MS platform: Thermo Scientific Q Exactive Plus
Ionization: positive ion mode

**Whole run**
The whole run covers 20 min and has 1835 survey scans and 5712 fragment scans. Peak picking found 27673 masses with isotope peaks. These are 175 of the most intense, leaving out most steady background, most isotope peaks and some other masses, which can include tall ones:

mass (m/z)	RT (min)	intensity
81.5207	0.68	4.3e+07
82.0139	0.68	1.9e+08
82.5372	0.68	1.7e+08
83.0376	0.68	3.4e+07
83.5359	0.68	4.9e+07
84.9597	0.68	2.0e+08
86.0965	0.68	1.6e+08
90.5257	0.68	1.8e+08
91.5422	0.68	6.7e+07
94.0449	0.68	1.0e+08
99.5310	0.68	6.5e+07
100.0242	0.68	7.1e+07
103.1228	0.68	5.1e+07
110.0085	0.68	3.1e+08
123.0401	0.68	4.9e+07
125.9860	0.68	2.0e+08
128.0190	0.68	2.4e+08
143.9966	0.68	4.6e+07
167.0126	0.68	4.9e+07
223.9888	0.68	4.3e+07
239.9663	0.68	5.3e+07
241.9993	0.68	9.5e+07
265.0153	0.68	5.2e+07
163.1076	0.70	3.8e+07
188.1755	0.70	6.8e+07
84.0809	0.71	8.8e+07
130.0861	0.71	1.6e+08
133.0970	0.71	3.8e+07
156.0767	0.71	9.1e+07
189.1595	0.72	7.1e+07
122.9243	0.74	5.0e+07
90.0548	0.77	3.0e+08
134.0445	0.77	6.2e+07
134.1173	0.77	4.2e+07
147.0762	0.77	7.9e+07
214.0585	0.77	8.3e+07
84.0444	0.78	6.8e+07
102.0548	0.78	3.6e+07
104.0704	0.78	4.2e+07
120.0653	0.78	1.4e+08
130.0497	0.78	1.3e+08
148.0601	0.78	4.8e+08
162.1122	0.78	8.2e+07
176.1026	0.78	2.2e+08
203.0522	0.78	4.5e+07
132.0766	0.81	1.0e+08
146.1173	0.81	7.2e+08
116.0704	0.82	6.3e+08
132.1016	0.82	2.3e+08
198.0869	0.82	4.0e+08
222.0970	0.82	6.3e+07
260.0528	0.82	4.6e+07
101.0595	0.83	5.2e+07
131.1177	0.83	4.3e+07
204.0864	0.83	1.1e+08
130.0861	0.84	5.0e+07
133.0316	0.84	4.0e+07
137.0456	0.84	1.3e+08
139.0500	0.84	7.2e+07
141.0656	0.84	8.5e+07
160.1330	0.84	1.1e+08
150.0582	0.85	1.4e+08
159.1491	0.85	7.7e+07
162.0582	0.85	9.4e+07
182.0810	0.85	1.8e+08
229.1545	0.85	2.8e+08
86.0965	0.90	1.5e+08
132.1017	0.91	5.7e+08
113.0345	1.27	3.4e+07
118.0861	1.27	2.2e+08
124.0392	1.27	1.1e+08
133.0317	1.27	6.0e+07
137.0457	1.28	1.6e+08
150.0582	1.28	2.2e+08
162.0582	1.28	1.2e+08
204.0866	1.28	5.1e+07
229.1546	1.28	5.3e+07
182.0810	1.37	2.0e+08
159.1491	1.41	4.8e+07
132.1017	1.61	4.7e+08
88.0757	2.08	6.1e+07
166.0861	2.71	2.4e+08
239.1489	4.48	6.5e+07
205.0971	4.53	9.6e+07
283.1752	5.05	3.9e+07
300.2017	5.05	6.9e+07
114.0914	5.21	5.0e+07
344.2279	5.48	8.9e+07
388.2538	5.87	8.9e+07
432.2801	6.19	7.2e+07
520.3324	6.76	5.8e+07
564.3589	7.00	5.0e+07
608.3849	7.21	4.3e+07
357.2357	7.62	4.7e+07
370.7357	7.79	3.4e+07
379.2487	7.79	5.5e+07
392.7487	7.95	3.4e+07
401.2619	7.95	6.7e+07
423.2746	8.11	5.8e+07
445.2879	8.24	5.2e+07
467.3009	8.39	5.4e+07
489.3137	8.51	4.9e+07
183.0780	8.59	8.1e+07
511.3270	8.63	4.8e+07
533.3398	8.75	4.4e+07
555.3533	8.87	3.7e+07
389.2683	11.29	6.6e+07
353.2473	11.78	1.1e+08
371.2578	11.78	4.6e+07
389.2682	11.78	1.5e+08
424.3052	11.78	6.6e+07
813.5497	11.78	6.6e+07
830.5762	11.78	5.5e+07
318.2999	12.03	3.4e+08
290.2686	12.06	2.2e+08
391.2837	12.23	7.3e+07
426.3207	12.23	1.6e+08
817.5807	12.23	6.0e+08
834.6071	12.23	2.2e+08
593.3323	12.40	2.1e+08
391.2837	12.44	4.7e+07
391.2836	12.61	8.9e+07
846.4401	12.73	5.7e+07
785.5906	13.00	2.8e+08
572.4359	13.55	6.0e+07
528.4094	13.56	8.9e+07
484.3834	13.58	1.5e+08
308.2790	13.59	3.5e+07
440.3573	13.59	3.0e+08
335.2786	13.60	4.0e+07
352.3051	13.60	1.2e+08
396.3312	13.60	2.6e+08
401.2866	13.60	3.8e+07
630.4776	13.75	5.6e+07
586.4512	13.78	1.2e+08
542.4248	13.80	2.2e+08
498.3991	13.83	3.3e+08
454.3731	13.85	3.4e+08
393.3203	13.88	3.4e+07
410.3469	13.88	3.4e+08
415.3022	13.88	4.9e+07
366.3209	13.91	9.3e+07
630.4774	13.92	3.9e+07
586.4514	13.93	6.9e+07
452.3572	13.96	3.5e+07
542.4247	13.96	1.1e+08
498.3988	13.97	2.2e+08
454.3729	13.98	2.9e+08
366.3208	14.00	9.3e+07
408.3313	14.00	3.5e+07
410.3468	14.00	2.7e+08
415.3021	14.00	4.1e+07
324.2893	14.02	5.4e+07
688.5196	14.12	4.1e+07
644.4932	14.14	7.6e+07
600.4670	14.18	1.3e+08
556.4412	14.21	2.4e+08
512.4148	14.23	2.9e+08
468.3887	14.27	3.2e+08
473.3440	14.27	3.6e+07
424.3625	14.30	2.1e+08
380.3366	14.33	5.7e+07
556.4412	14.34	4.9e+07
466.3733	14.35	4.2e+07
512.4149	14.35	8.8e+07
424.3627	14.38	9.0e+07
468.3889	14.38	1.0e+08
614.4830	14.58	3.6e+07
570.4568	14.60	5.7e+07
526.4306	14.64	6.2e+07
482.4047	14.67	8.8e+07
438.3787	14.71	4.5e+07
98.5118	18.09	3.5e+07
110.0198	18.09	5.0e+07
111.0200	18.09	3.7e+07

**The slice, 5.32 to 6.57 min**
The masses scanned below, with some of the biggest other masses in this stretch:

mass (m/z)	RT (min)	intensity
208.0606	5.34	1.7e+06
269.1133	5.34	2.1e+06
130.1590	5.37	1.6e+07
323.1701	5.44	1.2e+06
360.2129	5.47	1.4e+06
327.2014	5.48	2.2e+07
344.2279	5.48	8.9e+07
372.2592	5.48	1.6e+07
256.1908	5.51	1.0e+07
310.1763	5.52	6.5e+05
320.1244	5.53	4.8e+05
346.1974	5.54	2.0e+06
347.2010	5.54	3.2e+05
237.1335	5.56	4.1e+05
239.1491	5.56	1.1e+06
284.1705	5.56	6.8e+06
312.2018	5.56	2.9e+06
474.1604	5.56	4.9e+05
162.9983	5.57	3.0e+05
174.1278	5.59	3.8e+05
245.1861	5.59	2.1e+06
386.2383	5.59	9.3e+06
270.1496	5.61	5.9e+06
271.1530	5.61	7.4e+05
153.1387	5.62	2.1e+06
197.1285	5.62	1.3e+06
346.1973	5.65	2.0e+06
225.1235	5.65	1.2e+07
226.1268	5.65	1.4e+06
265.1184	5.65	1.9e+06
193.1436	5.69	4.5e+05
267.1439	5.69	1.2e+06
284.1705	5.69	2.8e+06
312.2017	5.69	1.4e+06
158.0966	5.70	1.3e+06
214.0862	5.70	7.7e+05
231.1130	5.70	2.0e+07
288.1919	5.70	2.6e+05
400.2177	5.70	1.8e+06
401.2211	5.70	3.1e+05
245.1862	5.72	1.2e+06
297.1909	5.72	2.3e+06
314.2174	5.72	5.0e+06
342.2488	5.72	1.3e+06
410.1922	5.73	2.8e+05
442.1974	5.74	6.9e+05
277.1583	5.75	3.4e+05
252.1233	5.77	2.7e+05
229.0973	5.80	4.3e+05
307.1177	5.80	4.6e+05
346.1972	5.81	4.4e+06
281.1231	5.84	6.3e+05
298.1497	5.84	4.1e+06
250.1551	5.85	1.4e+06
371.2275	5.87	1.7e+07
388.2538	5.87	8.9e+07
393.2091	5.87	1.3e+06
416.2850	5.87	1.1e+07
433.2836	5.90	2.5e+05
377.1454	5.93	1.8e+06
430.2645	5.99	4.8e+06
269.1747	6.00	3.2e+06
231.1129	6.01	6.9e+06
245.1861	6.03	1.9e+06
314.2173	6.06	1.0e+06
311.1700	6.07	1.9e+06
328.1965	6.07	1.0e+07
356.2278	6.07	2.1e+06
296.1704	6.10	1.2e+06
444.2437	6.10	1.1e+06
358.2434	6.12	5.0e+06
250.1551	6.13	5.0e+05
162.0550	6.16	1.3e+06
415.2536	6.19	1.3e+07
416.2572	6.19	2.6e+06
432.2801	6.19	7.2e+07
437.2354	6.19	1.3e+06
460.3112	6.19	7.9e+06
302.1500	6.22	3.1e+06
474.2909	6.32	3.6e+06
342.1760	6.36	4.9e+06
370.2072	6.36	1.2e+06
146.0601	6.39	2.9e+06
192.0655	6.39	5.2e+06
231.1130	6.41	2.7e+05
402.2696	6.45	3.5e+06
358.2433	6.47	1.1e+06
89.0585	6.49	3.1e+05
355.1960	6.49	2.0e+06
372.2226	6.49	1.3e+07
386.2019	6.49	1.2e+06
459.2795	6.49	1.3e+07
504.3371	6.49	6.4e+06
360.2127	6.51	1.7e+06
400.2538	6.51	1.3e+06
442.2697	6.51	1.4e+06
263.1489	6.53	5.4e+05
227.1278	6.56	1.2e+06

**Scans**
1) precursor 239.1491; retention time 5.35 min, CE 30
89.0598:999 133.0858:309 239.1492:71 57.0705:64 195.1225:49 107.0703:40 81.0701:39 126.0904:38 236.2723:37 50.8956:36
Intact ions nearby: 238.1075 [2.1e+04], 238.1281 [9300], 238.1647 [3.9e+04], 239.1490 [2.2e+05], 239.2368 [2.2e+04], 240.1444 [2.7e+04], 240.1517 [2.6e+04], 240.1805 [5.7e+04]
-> [M+H]+ of C10H22O6, probably pentaethylene glycol, OCCOCCOCCOCCOCCO. Confidence 0.88.
Peaks:
- 57.0705 = C4H9+
- 89.0598 = C4H9O2+ (*CCOCCO)
- 195.1225 = C8H19O5+
- 239.1492 = precursor
Ranked candidates for C10H22O6 [M+H]+:
- 88% pentaethylene glycol, OCCOCCOCCOCCOCCO
- 12% other

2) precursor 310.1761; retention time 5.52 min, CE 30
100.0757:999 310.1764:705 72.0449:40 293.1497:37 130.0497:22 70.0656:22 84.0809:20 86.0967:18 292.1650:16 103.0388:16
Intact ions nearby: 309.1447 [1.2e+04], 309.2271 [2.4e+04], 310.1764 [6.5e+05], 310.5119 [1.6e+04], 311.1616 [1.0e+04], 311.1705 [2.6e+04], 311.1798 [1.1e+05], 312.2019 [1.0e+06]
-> Tentative composition C15H24N3O4+. Confidence 0.66.
Peaks:
- 72.0449 = C3H6NO+
- 100.0757 = C5H10NO+
- 310.1764 = precursor
Ranked candidates:
- 10% 2-amino-4-methoxy-5-(3-morpholin-4-ylpropoxy)benzamide, COc1cc(N)c(C(N)=O)cc1OCCCN1CCOCC1 as [M+H]+
- 9% 2-[(2-morpholin-4-ylacetyl)amino]-3-phenylpropanoic acid, O=C(CN1CCOCC1)NC(Cc1ccccc1)C(=O)O as [M+NH4]+
- 81% other

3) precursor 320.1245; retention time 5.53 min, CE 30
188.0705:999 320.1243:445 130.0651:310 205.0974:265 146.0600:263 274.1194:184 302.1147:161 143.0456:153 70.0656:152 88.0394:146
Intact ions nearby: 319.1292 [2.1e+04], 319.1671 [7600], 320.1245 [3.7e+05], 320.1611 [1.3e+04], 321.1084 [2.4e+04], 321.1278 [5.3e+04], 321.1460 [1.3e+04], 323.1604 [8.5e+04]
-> [M+H]+ of C15H17N3O5; a weak lead is aspartyltryptophan, NC(CC(=O)O)C(=O)NC(Cc1c[nH]c2ccccc12)C(=O)O or something close to it. Confidence 0.55. Likely class: Carboxylic acids and derivatives.
Peaks:
- 70.0656 = C4H8N+
- 88.0394 = C3H6NO2+
- 130.0651 = C9H8N+
- 143.0456 = C5H7N2O3+
- 146.0600 = C9H8NO+
- 188.0705 = C11H10NO2+
- 205.0974 = C11H13N2O2+
- 274.1194 = C14H16N3O3+
- 302.1147 = C15H16N3O4+
- 320.1243 = precursor

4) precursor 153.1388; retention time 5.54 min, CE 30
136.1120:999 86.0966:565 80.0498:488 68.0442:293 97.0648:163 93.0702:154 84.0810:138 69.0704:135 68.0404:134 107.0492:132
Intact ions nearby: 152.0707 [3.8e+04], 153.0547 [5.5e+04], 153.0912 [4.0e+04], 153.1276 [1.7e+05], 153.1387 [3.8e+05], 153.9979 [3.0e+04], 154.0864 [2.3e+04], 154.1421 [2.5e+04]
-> The ion is C9H17N2+. Confidence 1.00.
Peaks:
- 69.0704 = C5H9+
- 80.0498 = C5H6N+
- 84.0810 = C5H10N+
- 86.0966 = C5H12N+
- 93.0702 = C7H9+
- 136.1120 = C9H14N+

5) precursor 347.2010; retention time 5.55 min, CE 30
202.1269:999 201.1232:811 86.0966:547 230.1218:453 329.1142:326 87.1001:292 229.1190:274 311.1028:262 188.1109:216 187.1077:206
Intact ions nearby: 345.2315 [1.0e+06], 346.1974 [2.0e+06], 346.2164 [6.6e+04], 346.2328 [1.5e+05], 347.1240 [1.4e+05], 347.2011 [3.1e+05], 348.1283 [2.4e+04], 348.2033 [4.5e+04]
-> The ion is C15H28N3O6+. The selected precursor is its M+1 isotope peak.

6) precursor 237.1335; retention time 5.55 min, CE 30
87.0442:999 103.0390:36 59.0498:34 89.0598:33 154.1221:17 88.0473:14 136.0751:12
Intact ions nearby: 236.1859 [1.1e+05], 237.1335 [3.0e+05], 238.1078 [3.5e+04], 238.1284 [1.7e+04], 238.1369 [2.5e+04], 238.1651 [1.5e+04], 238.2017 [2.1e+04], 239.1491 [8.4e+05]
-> Ion C10H21O6+, likely [M+H]+ of C10H20O6; structure open. Confidence 1.00.
Peaks:
- 87.0442 = C4H7O2+

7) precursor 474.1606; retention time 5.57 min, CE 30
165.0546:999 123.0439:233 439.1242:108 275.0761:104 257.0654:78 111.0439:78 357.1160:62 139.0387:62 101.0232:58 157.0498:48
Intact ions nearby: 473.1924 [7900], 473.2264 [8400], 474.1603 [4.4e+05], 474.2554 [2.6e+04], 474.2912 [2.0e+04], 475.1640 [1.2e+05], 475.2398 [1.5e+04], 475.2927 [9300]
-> Level 4: C20H24O12 | [M+NH4]+.
Peaks:
- 101.0232 = C4H5O3+
- 111.0439 = C6H7O2+
- 123.0439 = C7H7O2+
- 139.0387 = C7H7O3+
- 157.0498 = C7H9O4+
- 165.0546 = C9H9O3+
- 257.0654 = C11H13O7+
- 275.0761 = C11H15O8+
- 439.1242 = C20H23O11+

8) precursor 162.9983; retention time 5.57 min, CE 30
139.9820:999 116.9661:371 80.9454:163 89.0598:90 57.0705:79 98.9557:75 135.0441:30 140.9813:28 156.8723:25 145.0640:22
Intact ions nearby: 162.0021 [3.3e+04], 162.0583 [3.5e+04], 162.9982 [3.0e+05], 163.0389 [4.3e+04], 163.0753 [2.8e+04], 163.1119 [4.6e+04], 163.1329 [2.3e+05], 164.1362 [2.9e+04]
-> Reads as inorganic or metal-containing ion. Confidence 0.80. The spectrum may be mixed.

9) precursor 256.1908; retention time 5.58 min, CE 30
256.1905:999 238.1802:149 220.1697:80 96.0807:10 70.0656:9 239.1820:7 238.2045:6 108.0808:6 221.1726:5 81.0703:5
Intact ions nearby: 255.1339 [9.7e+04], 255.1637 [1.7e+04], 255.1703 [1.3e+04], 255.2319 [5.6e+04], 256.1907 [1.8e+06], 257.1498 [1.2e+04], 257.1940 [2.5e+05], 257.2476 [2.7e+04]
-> Ion C14H26NO3+, likely [M+H]+ of C14H25NO3; structure open. Confidence 0.88.
Peaks:
- 70.0656 = C4H8N+
- 96.0807 = C6H10N+
- 220.1697 = C14H22NO+
- 238.1802 = C14H24NO2+
- 256.1905 = precursor

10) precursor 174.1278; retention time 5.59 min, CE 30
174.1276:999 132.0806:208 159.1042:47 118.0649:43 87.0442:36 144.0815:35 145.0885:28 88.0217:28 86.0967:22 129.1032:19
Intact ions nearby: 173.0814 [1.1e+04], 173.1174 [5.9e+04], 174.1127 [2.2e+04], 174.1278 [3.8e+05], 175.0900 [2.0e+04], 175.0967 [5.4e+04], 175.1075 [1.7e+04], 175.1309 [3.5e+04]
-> Tentatively 2,2,4-Trimethyl-1,2-dihydroquinoline, CC1=CC(C)(C)Nc2ccccc21 (C12H15N, [M+H]+). Confidence 0.64. Likely class: Quinolines and derivatives.
Peaks:
- 86.0967 = C5H12N+
- 118.0649 = C8H8N+
- 132.0806 = C9H10N+
- 144.0815 = C10H10N+
- 145.0885 = C10H11N+•
- 159.1042 = C11H13N+•
- 174.1276 = precursor
Ranked candidates for C12H15N [M+H]+:
- 64% 2,2,4-Trimethyl-1,2-dihydroquinoline, CC1=CC(C)(C)Nc2ccccc21
- 36% other

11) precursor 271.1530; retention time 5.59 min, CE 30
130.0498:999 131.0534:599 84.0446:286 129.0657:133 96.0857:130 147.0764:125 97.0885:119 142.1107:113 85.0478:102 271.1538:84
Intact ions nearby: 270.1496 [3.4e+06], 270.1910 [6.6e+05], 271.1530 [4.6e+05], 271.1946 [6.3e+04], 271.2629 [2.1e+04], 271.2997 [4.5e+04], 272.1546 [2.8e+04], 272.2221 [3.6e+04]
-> Precursor loses C5H7NO3 to 142.1107. Small ions: 84.0446 C4H6NO+.

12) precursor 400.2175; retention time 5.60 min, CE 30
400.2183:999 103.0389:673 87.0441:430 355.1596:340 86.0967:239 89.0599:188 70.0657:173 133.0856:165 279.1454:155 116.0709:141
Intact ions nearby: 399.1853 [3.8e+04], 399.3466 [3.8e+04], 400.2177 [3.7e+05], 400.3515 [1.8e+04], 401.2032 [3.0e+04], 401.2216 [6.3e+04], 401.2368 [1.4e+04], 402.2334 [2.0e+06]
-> Tentative composition C16H34NO10+. Confidence 0.75. Likely class: Carboxylic acids and derivatives.
Peaks:
- 87.0441 = C4H7O2+
- 89.0599 = C4H9O2+
- 103.0389 = C4H7O3+
- 279.1454 = C15H21NO4+•
- 355.1596 = C14H27O10+
- 400.2183 = precursor

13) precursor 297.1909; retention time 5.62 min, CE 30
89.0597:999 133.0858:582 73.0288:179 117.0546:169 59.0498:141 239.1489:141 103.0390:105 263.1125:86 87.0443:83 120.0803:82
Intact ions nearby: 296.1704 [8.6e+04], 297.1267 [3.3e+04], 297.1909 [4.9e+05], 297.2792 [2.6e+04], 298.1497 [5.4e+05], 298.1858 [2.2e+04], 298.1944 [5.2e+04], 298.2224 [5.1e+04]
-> The ion is C13H29O7+. Confidence 1.00. Likely class: Organooxygen compounds.
Peaks:
- 59.0498 = C3H7O+
- 73.0288 = C3H5O2+
- 87.0443 = C4H7O2+
- 89.0597 = C4H9O2+
- 103.0390 = C4H7O3+
- 117.0546 = C5H9O3+
- 239.1489 = C10H23O6+

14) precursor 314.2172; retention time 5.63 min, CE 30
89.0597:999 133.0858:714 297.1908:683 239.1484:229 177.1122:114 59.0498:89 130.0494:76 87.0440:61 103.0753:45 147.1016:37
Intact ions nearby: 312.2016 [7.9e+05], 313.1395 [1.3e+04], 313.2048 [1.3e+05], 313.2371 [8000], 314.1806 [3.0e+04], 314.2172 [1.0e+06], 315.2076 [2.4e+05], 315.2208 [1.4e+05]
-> Ion C13H32NO7+, likely [M+NH4]+ of C13H28O7; structure open. Confidence 0.98.
Peaks:
- 59.0498 = C3H7O+
- 87.0440 = C4H7O2+
- 89.0597 = C4H9O2+
- 103.0753 = C5H11O2+
- 239.1484 = C10H23O6+
- 297.1908 = C13H29O7+

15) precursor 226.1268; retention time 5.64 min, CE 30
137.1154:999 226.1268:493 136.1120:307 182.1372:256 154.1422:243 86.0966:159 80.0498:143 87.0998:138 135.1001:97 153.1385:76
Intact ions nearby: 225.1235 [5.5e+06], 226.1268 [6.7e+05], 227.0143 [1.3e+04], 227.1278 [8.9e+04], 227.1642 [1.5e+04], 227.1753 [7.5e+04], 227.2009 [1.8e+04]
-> The ion is C11H17N2O3+. The selected precursor is its M+1 isotope peak.

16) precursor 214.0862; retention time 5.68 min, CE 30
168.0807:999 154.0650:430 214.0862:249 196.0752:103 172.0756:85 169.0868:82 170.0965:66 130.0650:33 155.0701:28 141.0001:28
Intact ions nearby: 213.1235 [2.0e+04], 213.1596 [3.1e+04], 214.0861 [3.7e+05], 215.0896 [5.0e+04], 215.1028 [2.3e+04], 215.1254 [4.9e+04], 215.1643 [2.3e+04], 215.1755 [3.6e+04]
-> The ion is C13H12NO2+. Confidence 1.00.
Peaks:
- 154.0650 = C11H8N+
- 168.0807 = C12H10N+
- 170.0965 = C12H12N+
- 172.0756 = C11H10NO+
- 196.0752 = C13H10NO+
- 214.0862 = precursor

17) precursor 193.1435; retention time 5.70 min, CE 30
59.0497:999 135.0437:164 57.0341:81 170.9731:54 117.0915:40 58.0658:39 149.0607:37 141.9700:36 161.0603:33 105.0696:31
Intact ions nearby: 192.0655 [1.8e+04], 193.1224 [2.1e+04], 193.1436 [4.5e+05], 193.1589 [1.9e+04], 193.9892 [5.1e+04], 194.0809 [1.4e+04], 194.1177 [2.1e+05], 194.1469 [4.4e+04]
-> Ion C9H21O4+, likely [M+H]+ of C9H20O4; structure open. Confidence 0.99.
Peaks:
- 57.0341 = C3H5O+
- 59.0497 = C3H7O+
Ranked candidates for C9H20O4 [M+H]+:
- 34% 2-[2-(2-hydroxypropoxy)propoxy]propan-1-ol, CC(O)COC(C)COC(C)CO
- 28% 3-[3-(3-hydroxypropoxy)propoxy]propan-1-ol, OCCCOCCCOCCCO
- 5% 1-[2-(2-hydroxypropoxy)propoxy]propan-2-ol, CC(O)COCC(C)OCC(C)O
- 33% other

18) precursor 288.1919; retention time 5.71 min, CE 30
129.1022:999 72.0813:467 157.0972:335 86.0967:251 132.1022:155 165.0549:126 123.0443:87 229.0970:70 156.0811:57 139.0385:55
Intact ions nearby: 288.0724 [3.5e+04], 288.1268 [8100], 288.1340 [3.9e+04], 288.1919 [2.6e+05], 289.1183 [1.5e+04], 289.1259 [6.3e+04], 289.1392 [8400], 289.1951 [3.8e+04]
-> Ion C13H26N3O4+, likely [M+H]+ of C13H25N3O4; structure open. Confidence 0.98. Likely class: Carboxylic acids and derivatives.
Peaks:
- 72.0813 = C4H10N+
- 86.0967 = C5H12N+
- 123.0443 = C7H7O2+
- 129.1022 = C6H13N2O+
- 132.1022 = C6H14NO2+
- 139.0385 = C7H7O3+
- 156.0811 = C11H10N+
- 157.0972 = C7H13N2O2+
Ranked candidates for C13H25N3O4 [M+H]+:
- 32% Gly-Val-Leu, CC(C)CC(NC(=O)C(NC(=O)CN)C(C)C)C(=O)O
- 7% Gly-Val-Ile, CCC(C)C(NC(=O)C(NC(=O)CN)C(C)C)C(=O)O
- 61% other

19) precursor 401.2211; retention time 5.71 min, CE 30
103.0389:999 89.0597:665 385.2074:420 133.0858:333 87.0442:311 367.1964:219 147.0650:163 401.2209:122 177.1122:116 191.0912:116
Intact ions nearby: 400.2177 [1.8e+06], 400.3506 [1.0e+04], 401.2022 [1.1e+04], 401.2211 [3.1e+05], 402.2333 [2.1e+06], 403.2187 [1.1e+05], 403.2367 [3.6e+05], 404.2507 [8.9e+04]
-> Tentative composition C16H34NO10+. The selected precursor is its M+1 isotope peak. Confidence 0.60.

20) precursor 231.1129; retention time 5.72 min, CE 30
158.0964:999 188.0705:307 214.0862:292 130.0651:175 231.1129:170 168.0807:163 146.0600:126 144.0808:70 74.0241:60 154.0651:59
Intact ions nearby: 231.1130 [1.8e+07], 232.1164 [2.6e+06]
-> Neutral formula C13H14N2O2 ([M+H]+); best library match Tetrahydroharman-3-carboxylic acid, SMILES CC1NC(C(=O)O)Cc2c1[nH]c1ccccc21. Stereochemistry is not determined.
Peaks:
- 74.0241 = C2H4NO2+
- 130.0651 = C9H8N+ indolylmethyl (quinolinium)
- 144.0808 = C10H10N+
- 146.0600 = C9H8NO+
- 154.0651 = C11H8N+
- 158.0964 = C11H12N+
- 168.0807 = C12H10N+
- 188.0705 = C11H10NO2+
- 214.0862 = C13H12NO2+
- 231.1129 = precursor

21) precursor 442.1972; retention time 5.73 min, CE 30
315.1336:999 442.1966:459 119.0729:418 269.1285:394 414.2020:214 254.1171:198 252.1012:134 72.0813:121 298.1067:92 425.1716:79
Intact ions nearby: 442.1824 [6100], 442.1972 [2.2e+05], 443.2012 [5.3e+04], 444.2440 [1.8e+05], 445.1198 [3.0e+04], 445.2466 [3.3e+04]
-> Ion C23H28N3O6+, likely [M+H]+ of C23H27N3O6; structure open. Confidence 0.99.
Peaks:
- 72.0813 = C4H10N+
- 119.0729 = C8H9N+•
- 252.1012 = C16H14NO2+
- 254.1171 = C16H16NO2+
- 269.1285 = C16H17N2O2+
- 298.1067 = C17H16NO4+
- 315.1336 = C17H19N2O4+
- 414.2020 = C22H28N3O5+
- 425.1716 = C23H25N2O6+
- 442.1966 = precursor
Ranked candidates for C23H27N3O6 [M+H]+:
- 17% CC(C)C1NC(=O)C(N)Cc2ccc(O)c(c2)Oc2ccc(cc2)CC(C(=O)O)NC1=O (in silico)
- 83% other

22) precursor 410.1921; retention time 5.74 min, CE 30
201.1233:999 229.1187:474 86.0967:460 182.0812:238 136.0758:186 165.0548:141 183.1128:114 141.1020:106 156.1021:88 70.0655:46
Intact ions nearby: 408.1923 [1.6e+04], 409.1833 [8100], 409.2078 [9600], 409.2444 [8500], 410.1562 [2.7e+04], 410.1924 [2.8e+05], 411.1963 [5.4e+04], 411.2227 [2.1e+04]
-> [M+H]+ of C19H27N3O7; a weak lead is Asp-Ile-Tyr, CCC(C)C(NC(=O)C(N)CC(=O)O)C(=O)NC(Cc1ccc(O)cc1)C(=O)O or something close to it. Confidence 0.52.
Peaks:
- 70.0655 = C4H8N+
- 86.0967 = C5H12N+
- 136.0758 = C8H10NO+
- 141.1020 = C7H13N2O+
- 156.1021 = C8H14NO2+
- 165.0548 = C9H9O3+
- 182.0812 = C9H12NO3+
- 183.1128 = C9H15N2O2+
- 201.1233 = C9H17N2O3+
- 229.1187 = C10H17N2O4+
Ranked candidates for C19H27N3O7 [M+H]+:
- 32% Asp-Ile-Tyr, CCC(C)C(NC(=O)C(N)CC(=O)O)C(=O)NC(Cc1ccc(O)cc1)C(=O)O
- 8% Asp-Leu-Tyr, CC(C)CC(NC(=O)C(N)CC(=O)O)C(=O)NC(Cc1ccc(O)cc1)C(=O)O
- 60% other

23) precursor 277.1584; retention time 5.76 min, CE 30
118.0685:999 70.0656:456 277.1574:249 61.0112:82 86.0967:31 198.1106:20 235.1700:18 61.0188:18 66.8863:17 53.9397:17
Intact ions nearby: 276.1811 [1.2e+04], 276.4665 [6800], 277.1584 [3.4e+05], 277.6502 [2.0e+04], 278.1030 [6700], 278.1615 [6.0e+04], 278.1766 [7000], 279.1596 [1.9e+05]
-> Ion C12H25N2O3S+, likely [M+H]+ of C12H24N2O3S; structure open. Confidence 1.00. Likely class: Carboxylic acids and derivatives.
Peaks:
- 61.0112 = C2H5S+
- 70.0656 = C4H8N+
- 118.0685 = C5H12NS+
- 277.1574 = precursor

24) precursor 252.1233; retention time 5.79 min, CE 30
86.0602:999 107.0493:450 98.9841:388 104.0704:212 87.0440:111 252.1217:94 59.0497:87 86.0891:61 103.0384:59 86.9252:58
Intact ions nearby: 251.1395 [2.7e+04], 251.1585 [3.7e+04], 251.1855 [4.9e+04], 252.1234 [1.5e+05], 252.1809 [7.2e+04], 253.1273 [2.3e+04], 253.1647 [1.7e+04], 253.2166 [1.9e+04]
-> Ion C13H18NO4+, likely [M+H]+ of C13H17NO4; structure open. Confidence 0.94.
Peaks:
- 59.0497 = C3H7O+
- 86.0602 = C4H8NO+
- 87.0440 = C4H7O2+
- 103.0384 = C4H7O3+
- 104.0704 = C4H10NO2+
- 107.0493 = C7H7O+
- 252.1217 = precursor
Ranked candidates for C13H17NO4 [M+H]+:
- 21% O=C(O)CCCNC(=O)CCc1ccc(O)cc1 (in silico)
- 79% other

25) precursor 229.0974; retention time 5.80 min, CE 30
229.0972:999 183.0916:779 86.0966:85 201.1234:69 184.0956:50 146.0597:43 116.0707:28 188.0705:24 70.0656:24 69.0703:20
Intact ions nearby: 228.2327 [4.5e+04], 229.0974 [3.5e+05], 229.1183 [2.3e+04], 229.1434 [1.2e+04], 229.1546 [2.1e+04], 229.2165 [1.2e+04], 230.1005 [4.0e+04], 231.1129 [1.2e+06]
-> Tentative composition C13H13N2O2+. Confidence 0.76.
Peaks:
- 146.0597 = C9H8NO+
- 183.0916 = C12H11N2+
- 229.0972 = precursor
Ranked candidates for C13H12N2O2 [M+H]+:
- 32% CC1=NC(C(=O)O)Cc2c1[nH]c1ccccc21
- 68% other

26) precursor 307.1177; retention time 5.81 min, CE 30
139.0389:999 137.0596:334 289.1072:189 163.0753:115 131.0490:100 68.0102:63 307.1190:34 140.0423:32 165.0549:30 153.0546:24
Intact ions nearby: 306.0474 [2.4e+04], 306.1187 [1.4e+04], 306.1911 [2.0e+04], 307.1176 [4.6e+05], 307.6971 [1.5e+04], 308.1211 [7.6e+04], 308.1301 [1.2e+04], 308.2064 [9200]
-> Ion C16H19O6+, likely [M+H]+ of C16H18O6; structure open. Confidence 0.98.
Peaks:
- 131.0490 = C9H7O+
- 137.0596 = C8H9O2+
- 139.0389 = C7H7O3+
- 163.0753 = C10H11O2+
- 289.1072 = C16H17O5+
- 307.1190 = precursor
Ranked candidates for C16H18O6 [M+H]+:
- 18% COc1cc(CC(O)Cc2c(O)cc(O)cc2O)ccc1O (in silico)
- 5% COc1ccc(C(CCO)c2c(O)cc(O)cc2O)cc1O
- 77% other

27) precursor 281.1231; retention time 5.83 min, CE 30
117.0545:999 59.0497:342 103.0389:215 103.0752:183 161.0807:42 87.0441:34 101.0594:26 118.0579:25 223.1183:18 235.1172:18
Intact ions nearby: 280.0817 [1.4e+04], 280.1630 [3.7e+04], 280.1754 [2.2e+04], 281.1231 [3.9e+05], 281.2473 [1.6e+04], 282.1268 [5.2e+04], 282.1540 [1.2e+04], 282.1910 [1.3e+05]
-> Tentatively COC(=O)COCCOCCOCCOCC(=O)O (C11H20O8, [M+H]+). Confidence 0.50.
Peaks:
- 59.0497 = C3H7O+
- 103.0389 = C4H7O3+
- 103.0752 = C5H11O2+
- 117.0545 = C5H9O3+
- 161.0807 = C7H13O4+
Ranked candidates for C11H20O8 [M+H]+:
- 50% COC(=O)COCCOCCOCCOCC(=O)O
- 50% other

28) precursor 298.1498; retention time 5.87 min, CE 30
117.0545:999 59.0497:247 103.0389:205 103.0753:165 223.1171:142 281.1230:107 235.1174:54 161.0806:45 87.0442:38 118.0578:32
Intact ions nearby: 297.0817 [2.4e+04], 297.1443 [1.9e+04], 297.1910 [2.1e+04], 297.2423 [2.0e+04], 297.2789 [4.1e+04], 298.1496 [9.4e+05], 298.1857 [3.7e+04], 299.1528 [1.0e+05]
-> Appears at about the same time as scan 27, and together they fit one molecule, C11H20O8, as [M+H]+ there and [M+NH4]+ here. That would make the ion C11H24NO8+.
Peaks:
- 59.0497 = C3H7O+
- 103.0389 = C4H7O3+
- 103.0753 = C5H11O2+
- 117.0545 = C5H9O3+
- 161.0806 = C7H13O4+
- 223.1171 = C9H19O6+
- 235.1174 = C10H19O6+
- 281.1230 = C11H21O8+

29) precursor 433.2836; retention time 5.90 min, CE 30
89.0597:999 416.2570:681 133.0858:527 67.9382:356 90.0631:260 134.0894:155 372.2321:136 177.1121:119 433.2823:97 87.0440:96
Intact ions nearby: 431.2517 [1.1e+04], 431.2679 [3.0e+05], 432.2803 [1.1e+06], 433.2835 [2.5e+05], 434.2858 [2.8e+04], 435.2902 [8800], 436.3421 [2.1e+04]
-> [M+NH4]+ of C18H38O10, probably Nonaethylene glycol, OCCOCCOCCOCCOCCOCCOCCOCCOCCO. Confidence 0.79. Likely class: Organooxygen compounds. The selected precursor is its M+1 isotope peak.

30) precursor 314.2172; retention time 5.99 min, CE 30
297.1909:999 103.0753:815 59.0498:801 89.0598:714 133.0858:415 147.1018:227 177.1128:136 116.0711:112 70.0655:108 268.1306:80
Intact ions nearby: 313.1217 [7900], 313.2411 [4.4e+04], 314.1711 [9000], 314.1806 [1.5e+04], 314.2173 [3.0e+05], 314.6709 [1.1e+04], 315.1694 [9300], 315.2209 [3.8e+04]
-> [M+NH4]+ of C13H28O7, probably hexaethylene glycol monomethyl ether, COCCOCCOCCOCCOCCOCCO. Confidence 0.77.
Peaks:
- 59.0498 = C3H7O+
- 89.0598 = C4H9O2+
- 103.0753 = C5H11O2+ (*CCOCCOC)
- 147.1018 = C7H15O3+ (*CCOCCOCCOC)
- 297.1909 = C13H29O7+
Ranked candidates for C13H28O7 [M+NH4]+:
- 77% hexaethylene glycol monomethyl ether, COCCOCCOCCOCCOCCOCCO
- 23% other

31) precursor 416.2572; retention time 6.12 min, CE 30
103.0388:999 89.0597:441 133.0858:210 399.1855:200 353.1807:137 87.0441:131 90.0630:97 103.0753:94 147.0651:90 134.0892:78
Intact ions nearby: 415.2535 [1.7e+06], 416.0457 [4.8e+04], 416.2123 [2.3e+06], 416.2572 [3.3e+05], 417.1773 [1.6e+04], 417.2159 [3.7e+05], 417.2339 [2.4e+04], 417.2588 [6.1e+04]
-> [M+H]+ of C18H38O10, probably Nonaethylene glycol, OCCOCCOCCOCCOCCOCCOCCOCCOCCO. Confidence 0.84. Likely class: Organooxygen compounds. The selected precursor is its M+1 isotope peak. The spectrum may be mixed.

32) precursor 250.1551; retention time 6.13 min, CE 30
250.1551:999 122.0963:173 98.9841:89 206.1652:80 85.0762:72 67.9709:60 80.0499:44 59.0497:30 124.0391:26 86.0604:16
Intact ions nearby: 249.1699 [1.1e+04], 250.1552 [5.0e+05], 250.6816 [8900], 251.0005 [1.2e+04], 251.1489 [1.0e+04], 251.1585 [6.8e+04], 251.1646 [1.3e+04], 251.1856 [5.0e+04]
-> Precursor loses CO2 to 206.1652. Small ions: 124.0391 C6H6NO2+, 122.0963 C8H12N+, 86.0604 C4H8NO+, 85.0762 C4H9N2+, 80.0499 C5H6N+, 59.0497 C3H7O+.

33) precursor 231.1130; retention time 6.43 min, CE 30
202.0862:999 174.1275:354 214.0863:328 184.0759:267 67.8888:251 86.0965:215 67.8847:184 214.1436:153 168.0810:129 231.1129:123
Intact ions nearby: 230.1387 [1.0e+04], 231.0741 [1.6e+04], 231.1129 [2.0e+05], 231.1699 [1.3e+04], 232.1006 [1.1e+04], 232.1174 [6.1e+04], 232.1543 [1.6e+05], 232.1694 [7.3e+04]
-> Tentative composition C13H15N2O2+. Confidence 0.75.
Peaks:
- 168.0810 = C12H10N+
- 184.0759 = C12H10NO+
- 202.0862 = C12H12NO2+
- 214.0863 = C13H12NO2+
- 231.1129 = precursor

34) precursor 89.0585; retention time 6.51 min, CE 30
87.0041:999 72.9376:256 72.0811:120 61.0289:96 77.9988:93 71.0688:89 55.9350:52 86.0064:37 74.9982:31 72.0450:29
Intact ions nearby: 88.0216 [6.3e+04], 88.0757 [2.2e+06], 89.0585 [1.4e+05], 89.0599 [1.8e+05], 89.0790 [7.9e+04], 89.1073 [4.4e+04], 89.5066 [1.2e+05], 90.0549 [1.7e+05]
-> Small ions: 61.0289 C2H5O2+. The spectrum may be mixed.

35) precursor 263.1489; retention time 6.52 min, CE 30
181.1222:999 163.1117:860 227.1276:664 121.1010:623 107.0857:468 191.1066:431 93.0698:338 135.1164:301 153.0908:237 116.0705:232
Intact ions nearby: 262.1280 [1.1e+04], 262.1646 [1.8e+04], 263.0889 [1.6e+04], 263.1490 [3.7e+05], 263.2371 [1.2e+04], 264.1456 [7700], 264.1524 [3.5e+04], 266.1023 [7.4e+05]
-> Precursor loses 2 H2O to 227.1276. Small ions: 116.0705 C5H10NO2+.

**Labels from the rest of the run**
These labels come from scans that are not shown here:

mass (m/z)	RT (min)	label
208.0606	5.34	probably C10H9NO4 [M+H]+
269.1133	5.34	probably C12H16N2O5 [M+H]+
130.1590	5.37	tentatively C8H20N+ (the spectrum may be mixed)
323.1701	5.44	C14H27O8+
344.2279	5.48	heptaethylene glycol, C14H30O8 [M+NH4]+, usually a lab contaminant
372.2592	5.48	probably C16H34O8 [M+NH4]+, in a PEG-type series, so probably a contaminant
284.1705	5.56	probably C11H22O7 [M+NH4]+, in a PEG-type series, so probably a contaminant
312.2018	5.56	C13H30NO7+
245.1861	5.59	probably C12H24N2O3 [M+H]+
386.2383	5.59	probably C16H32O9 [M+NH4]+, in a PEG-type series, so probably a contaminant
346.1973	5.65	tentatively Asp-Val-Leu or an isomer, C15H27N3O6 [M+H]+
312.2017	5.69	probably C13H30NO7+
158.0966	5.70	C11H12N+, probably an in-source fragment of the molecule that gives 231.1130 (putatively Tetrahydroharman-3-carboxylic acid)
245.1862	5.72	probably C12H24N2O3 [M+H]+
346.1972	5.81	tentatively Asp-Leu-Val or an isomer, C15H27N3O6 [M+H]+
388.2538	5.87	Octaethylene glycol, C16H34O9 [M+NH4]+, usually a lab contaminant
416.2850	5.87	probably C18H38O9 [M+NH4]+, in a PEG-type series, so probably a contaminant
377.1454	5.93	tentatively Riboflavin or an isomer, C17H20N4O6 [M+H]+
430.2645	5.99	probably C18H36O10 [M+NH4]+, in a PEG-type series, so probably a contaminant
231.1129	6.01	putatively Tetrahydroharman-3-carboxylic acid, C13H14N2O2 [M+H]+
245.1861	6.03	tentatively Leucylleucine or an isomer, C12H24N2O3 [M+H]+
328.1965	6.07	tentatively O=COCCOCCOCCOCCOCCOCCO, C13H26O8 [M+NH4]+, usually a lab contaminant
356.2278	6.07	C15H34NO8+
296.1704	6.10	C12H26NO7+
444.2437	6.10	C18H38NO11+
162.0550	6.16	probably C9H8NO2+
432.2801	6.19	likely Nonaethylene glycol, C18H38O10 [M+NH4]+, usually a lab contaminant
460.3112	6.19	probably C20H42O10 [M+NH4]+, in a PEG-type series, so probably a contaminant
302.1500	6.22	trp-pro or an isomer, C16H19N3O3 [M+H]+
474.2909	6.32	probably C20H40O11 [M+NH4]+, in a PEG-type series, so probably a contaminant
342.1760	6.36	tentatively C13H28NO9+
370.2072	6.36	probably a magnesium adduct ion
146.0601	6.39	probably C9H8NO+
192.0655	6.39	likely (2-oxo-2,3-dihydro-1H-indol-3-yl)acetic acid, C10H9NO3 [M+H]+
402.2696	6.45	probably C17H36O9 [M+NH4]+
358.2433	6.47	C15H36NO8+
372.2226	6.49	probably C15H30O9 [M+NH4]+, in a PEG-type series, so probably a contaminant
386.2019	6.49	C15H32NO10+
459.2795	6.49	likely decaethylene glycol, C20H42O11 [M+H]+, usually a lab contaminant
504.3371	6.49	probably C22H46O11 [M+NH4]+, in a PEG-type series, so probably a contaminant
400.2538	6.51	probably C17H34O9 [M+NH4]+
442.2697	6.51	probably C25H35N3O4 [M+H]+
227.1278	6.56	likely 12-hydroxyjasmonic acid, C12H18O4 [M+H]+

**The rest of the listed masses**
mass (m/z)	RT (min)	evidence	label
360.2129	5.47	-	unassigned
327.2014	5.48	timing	probably [M+H]+ of the molecule that gives 344.2279 (heptaethylene glycol), usually a lab contaminant
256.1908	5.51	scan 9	probably C14H25NO3 [M+H]+
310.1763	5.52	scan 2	tentatively C15H24N3O4+
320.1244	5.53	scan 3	tentatively aspartyltryptophan or an isomer, C15H17N3O5 [M+H]+
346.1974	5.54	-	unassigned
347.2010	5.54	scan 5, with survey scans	probably an isotope peak of 346.1974
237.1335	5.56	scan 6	probably C10H20O6 [M+H]+
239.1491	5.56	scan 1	likely pentaethylene glycol, C10H22O6 [M+H]+, usually a lab contaminant
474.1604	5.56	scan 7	probably C20H24O12 [M+NH4]+
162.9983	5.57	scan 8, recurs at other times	probably an inorganic or metal-containing ion (perhaps background, or a peak's tail)
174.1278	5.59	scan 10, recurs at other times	tentatively 2,2,4-Trimethyl-1,2-dihydroquinoline, C12H15N [M+H]+, usually a lab contaminant (perhaps background, or a peak's tail)
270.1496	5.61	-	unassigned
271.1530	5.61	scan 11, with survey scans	probably an isotope peak of 270.1496
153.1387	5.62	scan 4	C9H17N2+
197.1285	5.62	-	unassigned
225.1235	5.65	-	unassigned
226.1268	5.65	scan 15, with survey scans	probably an isotope peak of 225.1235
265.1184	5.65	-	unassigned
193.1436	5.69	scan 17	probably C9H20O4 [M+H]+
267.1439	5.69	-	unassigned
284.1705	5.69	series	likely an ethoxylated polymer, one of a series 44.026 Da apart in neutral mass
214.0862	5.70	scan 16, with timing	probably [M+H-NH3]+ of the molecule that gives 231.1130 (putatively Tetrahydroharman-3-carboxylic acid)
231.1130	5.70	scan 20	putatively Tetrahydroharman-3-carboxylic acid, C13H14N2O2 [M+H]+
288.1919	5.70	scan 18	probably C13H25N3O4 [M+H]+
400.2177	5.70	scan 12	tentatively C16H34NO10+
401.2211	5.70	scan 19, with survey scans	probably an isotope peak of 400.2177
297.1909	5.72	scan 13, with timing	probably [M+H]+ of the molecule that gives 314.2174 (C13H28O7)
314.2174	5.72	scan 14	probably C13H28O7 [M+NH4]+
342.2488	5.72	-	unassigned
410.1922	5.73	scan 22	tentatively Asp-Ile-Tyr or an isomer, C19H27N3O7 [M+H]+
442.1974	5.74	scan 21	probably C23H27N3O6 [M+H]+
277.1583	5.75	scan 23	probably C12H24N2O3S [M+H]+
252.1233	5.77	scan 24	probably C13H17NO4 [M+H]+
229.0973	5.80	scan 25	tentatively C13H13N2O2+
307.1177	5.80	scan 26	probably C16H18O6 [M+H]+
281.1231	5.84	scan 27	tentatively COC(=O)COCCOCCOCCOCC(=O)O, C11H20O8 [M+H]+, usually a lab contaminant
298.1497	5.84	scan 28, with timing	probably [M+NH4]+ of the molecule that gives 281.1231 (tentatively COC(=O)COCCOCCOCCOCC(=O)O), usually a lab contaminant
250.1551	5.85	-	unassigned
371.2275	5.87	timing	probably [M+H]+ of the molecule that gives 388.2538 (Octaethylene glycol), usually a lab contaminant
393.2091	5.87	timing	probably [M+Na]+ of the molecule that gives 388.2538 (Octaethylene glycol), usually a lab contaminant
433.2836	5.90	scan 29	perhaps an isotope peak of C18H42NO10+
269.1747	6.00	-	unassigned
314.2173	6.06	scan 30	likely hexaethylene glycol monomethyl ether, C13H28O7 [M+NH4]+, usually a lab contaminant
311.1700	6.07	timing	probably [M+H]+ of the molecule that gives 328.1965 (tentatively O=COCCOCCOCCOCCOCCOCCO), usually a lab contaminant
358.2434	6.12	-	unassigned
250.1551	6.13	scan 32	unassigned
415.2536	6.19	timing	probably [M+H]+ of the molecule that gives 432.2801 (likely Nonaethylene glycol), usually a lab contaminant
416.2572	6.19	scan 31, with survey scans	probably an isotope peak of 415.2536
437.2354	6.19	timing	probably [M+Na]+ of the molecule that gives 432.2801 (likely Nonaethylene glycol), usually a lab contaminant
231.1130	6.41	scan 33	tentatively C13H15N2O2+
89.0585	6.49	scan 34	unassigned
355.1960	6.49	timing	probably [M+H]+ of the molecule that gives 372.2226 (C15H30O9), in a PEG-type series, so probably a contaminant
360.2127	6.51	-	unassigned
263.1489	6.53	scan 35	unassigned

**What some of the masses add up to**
- At 5.48 min, 2 masses probably come from one molecule, heptaethylene glycol (C14H30O8), usually a lab contaminant: 344.2279 [M+NH4]+ and 327.2014 [M+H]+.
- At 5.70 min, 3 masses probably come from one molecule, putatively Tetrahydroharman-3-carboxylic acid (C13H14N2O2): 231.1130 [M+H]+, 214.0862 [M+H-NH3]+ and 158.0966 fragment.
- At 5.72 min, 2 masses probably come from one molecule, C13H28O7: 314.2174 [M+NH4]+ and 297.1909 [M+H]+.
- At 5.84 min, 2 masses probably come from one molecule, tentatively COC(=O)COCCOCCOCCOCC(=O)O (C11H20O8), usually a lab contaminant: 281.1231 [M+H]+ and 298.1497 [M+NH4]+.
- At 5.87 min, 3 masses probably come from one molecule, Octaethylene glycol (C16H34O9), usually a lab contaminant: 388.2538 [M+NH4]+, 371.2275 [M+H]+ and 393.2091 [M+Na]+.
- At 6.07 min, 2 masses probably come from one molecule, tentatively O=COCCOCCOCCOCCOCCOCCO (C13H26O8), usually a lab contaminant: 328.1965 [M+NH4]+ and 311.1700 [M+H]+.
- At 6.19 min, 3 masses probably come from one molecule, likely Nonaethylene glycol (C18H38O10), usually a lab contaminant: 432.2801 [M+NH4]+, 415.2536 [M+H]+ and 437.2354 [M+Na]+.
- At 6.49 min, 2 masses probably come from one molecule, C15H30O9, in a PEG-type series, so probably a contaminant: 372.2226 [M+NH4]+ and 355.1960 [M+H]+.